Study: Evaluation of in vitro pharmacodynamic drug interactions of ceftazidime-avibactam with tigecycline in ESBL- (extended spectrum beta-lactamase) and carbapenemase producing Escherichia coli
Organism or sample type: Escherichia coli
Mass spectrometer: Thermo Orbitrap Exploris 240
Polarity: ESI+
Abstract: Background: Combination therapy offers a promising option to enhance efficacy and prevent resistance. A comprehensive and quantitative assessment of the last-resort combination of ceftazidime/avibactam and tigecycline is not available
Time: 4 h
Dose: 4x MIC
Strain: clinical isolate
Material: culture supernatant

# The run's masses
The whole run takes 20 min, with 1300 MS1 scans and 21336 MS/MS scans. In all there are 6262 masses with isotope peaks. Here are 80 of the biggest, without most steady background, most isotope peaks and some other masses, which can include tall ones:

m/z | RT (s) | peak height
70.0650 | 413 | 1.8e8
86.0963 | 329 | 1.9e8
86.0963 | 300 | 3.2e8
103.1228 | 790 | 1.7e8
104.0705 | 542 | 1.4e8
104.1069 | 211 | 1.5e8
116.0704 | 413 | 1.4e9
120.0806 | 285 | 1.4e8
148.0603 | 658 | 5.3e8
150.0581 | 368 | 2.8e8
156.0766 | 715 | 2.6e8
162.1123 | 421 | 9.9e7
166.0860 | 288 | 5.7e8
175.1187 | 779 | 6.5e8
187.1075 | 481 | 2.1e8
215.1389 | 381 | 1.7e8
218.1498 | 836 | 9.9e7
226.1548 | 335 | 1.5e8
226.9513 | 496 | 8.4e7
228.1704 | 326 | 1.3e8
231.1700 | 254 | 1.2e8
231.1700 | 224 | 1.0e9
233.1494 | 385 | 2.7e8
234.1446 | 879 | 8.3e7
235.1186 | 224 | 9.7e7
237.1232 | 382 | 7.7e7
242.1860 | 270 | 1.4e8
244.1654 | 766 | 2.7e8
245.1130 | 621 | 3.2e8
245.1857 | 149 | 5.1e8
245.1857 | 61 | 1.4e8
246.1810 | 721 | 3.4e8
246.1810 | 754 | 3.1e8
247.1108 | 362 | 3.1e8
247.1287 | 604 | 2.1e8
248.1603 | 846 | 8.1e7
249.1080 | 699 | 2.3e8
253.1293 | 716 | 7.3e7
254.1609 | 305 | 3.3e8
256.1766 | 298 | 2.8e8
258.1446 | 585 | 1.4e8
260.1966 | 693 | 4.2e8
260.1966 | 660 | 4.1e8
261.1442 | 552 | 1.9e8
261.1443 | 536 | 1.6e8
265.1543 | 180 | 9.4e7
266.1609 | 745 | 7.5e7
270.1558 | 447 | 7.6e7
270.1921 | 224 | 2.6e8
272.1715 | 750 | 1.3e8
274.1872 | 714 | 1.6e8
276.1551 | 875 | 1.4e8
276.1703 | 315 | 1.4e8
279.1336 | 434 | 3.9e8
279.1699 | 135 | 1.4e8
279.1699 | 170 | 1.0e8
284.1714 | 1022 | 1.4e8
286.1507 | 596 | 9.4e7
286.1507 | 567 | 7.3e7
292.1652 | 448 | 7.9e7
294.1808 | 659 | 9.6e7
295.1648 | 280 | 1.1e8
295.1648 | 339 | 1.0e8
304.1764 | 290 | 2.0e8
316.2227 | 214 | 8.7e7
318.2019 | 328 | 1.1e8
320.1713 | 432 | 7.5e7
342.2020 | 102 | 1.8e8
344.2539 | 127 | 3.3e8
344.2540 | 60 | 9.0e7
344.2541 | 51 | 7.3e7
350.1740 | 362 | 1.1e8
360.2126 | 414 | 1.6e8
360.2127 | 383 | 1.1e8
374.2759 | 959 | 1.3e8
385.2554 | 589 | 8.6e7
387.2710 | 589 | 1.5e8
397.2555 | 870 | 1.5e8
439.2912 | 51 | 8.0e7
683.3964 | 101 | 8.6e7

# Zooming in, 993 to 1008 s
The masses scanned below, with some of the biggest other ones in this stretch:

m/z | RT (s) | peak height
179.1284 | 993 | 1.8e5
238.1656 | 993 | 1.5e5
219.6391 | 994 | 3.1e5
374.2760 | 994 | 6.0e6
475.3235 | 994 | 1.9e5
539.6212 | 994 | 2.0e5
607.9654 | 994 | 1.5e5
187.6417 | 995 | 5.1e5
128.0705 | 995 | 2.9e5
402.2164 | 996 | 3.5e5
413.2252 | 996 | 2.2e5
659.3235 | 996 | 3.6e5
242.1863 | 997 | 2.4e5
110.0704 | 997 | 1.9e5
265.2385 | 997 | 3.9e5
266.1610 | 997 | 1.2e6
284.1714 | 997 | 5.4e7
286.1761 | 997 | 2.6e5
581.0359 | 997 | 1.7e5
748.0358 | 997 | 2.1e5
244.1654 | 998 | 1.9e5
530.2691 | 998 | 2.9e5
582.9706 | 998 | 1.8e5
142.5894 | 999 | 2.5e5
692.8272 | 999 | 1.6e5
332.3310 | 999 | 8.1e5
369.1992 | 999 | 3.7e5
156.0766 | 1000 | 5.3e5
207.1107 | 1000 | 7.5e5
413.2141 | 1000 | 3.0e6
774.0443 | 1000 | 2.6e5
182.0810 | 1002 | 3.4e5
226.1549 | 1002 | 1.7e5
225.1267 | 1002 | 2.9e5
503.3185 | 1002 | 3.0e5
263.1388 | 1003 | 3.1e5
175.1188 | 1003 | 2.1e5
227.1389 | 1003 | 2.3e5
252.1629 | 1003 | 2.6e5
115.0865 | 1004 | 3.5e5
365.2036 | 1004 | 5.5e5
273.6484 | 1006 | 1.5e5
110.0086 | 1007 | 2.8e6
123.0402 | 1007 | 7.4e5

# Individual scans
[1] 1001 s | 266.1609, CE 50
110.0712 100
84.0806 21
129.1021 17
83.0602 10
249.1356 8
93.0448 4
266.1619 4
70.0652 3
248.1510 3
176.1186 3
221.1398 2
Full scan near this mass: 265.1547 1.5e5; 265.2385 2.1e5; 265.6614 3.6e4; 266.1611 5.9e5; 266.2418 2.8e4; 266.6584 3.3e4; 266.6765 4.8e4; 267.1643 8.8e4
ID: Ion formula C12H20N5O2+; adduct and structure open. Likely class: Carboxylic acids and derivatives.

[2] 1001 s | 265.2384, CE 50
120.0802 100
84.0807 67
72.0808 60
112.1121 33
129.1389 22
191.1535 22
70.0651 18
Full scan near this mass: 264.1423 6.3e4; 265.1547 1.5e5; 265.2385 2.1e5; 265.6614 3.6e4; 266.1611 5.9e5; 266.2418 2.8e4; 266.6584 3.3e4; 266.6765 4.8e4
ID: Ion formula probably C15H29N4+.

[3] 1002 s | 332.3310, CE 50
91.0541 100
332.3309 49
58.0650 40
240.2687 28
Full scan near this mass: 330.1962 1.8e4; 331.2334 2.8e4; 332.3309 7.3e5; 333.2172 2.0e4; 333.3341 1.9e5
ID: Benzyl-dimethyl-tetradecylammonium, CCCCCCCCCCCCCC[N+](C)(C)Cc1ccccc1 or a close isomer (C23H42N, [M]+). Likely class: Benzene and substituted derivatives.

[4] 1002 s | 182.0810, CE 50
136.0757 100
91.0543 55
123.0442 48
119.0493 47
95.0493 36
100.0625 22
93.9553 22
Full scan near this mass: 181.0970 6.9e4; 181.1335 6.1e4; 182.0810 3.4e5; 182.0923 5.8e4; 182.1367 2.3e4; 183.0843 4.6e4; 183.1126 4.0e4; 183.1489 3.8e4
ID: [M+H]+, C9H11NO3, NC(Cc1ccc(O)cc1)C(=O)O, Tyrosine [level 2]. Belongs to Carboxylic acids and derivatives.

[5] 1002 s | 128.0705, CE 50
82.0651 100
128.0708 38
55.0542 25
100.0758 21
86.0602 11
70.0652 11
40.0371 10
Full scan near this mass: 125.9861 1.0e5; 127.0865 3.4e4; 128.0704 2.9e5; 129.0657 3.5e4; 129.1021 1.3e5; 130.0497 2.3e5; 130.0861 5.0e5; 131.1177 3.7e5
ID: Ion formula C6H10NO2+; adduct and structure open.

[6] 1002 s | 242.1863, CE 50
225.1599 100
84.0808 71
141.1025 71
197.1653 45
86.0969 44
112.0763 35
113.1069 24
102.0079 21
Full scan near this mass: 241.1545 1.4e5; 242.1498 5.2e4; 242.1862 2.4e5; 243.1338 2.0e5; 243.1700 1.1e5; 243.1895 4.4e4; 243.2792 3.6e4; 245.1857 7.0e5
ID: Likely formula C12H23N3O2 ([M+H]+, ion C12H24N3O2+).
Possible structures for C12H23N3O2 [M+H]+ (probability): 3-(4-aminobutyl)-6-(2-methylpropyl)piperazine-2,5-dione, CC(C)CC1NC(=O)C(CCCCN)NC1=O 0.29; 3-(4-aminobutyl)-6-[(2S)-butan-2-yl]piperazine-2,5-dione, CCC(C)C1NC(=O)C(CCCCN)NC1=O (in silico) 0.10; something else 0.61

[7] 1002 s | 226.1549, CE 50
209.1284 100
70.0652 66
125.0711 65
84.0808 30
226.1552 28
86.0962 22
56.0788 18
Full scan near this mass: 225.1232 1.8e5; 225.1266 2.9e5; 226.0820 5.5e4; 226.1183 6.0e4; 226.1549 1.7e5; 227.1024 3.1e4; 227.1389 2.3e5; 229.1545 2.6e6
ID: Likely formula C11H19N3O2 ([M+H]+, ion C11H20N3O2+). Likely class: Carboxylic acids and derivatives.

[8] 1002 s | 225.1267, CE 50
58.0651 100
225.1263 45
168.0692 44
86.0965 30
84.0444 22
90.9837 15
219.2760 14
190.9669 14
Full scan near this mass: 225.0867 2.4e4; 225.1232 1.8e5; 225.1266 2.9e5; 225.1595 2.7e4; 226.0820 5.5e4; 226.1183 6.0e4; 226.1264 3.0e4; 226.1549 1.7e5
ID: Ion formula C8H21N2O3S+; adduct and structure open. Likely class: Organic sulfonic acids and derivatives.

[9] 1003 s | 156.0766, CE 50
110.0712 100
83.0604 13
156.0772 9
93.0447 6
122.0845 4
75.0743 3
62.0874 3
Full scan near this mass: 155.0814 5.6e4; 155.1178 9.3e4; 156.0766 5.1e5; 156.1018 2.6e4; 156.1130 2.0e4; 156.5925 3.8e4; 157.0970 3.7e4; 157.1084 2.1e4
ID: Ion formula C6H10N3O2+; adduct and structure open. Likely class: Carboxylic acids and derivatives. Possibly formed in the source.

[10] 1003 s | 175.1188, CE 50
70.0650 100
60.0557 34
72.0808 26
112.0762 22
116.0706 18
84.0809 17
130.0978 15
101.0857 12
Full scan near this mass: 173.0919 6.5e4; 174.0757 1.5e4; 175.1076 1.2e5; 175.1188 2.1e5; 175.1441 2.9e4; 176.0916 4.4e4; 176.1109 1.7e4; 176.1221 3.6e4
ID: Formula C6H14N4O2, ion [M+H]+. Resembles Arginine (N=C(N)NCCCC(N)C(=O)O) but not peak for peak; possibly an isomer. Class: Carboxylic acids and derivatives.

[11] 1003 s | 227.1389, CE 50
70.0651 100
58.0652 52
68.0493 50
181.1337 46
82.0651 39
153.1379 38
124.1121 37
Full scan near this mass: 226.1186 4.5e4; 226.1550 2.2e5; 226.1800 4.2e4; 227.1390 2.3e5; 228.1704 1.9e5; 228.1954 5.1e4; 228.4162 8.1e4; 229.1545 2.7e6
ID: Likely formula C11H18N2O3 ([M+H]+, ion C11H19N2O3+). Likely class: Carboxylic acids and derivatives.

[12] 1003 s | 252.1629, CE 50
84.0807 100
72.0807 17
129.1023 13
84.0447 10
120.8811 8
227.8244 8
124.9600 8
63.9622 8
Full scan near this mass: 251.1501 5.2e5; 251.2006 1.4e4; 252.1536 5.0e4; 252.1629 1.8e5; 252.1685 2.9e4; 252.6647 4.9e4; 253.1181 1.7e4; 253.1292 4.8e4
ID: By mass alone: 72.0807 C4H10N+. No formula scored well. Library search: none.

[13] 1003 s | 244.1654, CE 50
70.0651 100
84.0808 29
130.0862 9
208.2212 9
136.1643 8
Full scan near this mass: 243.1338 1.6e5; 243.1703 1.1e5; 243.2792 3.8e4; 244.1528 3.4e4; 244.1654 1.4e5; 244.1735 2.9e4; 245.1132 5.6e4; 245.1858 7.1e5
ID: Likely formula C11H21N3O3 ([M+H]+, ion C11H22N3O3+). Likely class: Carboxylic acids and derivatives.
Possible structures for C11H21N3O3 [M+H]+ (probability): prolyllysine, NCCCCC(NC(=O)C1CCCN1)C(=O)O 0.15; N6-Prolyl-Lysine, NC(CCCCNC(=O)C1CCCN1)C(=O)O 0.05; something else 0.80

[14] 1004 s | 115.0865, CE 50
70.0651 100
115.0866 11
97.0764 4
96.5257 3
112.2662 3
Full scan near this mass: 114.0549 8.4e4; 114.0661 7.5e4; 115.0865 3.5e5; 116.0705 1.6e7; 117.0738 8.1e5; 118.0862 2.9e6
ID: Neutral losses: CH3NO to 70.0651. Ion formula C5H11N2O+; adduct and structure open. Likely class: Carboxylic acids and derivatives.
Possible structures (probability): 3-aminopiperidin-2-one, NC1CCCNC1=O as [M+H]+ 0.27; Ornithine, NCCCC(N)C(=O)O as [M+H-H2O]+ 0.27; prolinamide, NC(=O)C1CCCN1 as [M+H]+ 0.07; something else 0.39

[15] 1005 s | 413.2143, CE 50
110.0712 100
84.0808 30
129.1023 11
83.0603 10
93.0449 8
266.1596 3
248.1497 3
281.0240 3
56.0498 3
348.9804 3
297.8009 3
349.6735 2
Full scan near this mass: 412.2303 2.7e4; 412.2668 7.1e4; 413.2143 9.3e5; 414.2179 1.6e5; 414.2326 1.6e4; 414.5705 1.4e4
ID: Tentatively NCCCCC(NC(=O)C(N)Cc1cnc[nH]1)C(=O)NC(CCC(=O)O)C(=O)O or a related isomer (C17H28N6O6, [M+H]+). Likely class: Polypeptides.

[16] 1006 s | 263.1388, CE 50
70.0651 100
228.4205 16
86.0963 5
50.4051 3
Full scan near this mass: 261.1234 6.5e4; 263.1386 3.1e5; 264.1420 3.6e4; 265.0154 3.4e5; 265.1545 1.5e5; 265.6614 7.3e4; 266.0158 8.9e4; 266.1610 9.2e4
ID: Likely formula C14H18N2O3 ([M+H]+, ion C14H19N2O3+).
Possible structures for C14H18N2O3 [M+H]+ (probability): Prolylyphenylalanine, O=C(O)C(Cc1ccccc1)NC(=O)C1CCCN1 0.30; something else 0.70

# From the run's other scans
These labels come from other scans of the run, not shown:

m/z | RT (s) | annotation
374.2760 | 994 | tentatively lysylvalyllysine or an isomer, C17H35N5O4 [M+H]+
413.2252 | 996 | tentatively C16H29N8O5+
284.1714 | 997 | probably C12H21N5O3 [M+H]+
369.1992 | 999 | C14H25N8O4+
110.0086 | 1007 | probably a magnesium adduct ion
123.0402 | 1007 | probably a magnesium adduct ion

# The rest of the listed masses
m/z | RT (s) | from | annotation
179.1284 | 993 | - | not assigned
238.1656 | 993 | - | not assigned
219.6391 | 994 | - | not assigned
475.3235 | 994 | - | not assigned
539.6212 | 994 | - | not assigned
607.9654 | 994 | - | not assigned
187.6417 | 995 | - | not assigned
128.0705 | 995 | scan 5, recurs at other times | C6H10NO2+ (perhaps background, or a peak's tail)
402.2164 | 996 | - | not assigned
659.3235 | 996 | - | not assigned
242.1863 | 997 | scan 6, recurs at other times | probably C12H23N3O2 [M+H]+ (perhaps background, or a peak's tail)
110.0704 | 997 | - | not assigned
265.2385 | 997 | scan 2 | tentatively C15H29N4+
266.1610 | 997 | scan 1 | C12H20N5O2+
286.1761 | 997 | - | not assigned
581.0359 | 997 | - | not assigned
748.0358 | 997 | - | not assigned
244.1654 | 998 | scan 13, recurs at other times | probably C11H21N3O3 [M+H]+ (perhaps background, or a peak's tail)
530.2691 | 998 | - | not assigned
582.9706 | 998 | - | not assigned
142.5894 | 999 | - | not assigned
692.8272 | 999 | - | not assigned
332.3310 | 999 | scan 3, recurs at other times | Benzyl-dimethyl-tetradecylammonium or an isomer, C23H42N [M]+, usually a lab contaminant (perhaps background, or a peak's tail)
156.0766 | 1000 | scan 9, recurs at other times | C6H10N3O2+ (perhaps background, or a peak's tail)
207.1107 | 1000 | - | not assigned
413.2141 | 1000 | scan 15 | tentatively NCCCCC(NC(=O)C(N)Cc1cnc[nH]1)C(=O)NC(CCC(=O)O)C(=O)O or an isomer, C17H28N6O6 [M+H]+
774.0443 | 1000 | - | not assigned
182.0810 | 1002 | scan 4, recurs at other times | putatively Tyrosine, C9H11NO3 [M+H]+ (perhaps background, or a peak's tail)
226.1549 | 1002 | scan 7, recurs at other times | probably C11H19N3O2 [M+H]+ (perhaps background, or a peak's tail)
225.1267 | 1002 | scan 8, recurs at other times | C8H21N2O3S+ (perhaps background, or a peak's tail)
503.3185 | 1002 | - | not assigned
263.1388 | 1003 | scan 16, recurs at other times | probably C14H18N2O3 [M+H]+ (perhaps background, or a peak's tail)
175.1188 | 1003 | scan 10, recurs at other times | tentatively Arginine or an isomer, C6H14N4O2 [M+H]+ (perhaps background, or a peak's tail)
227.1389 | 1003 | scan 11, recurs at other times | probably C11H18N2O3 [M+H]+ (perhaps background, or a peak's tail)
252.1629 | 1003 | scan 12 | not assigned
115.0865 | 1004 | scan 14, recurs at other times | C5H11N2O+ (perhaps background, or a peak's tail)
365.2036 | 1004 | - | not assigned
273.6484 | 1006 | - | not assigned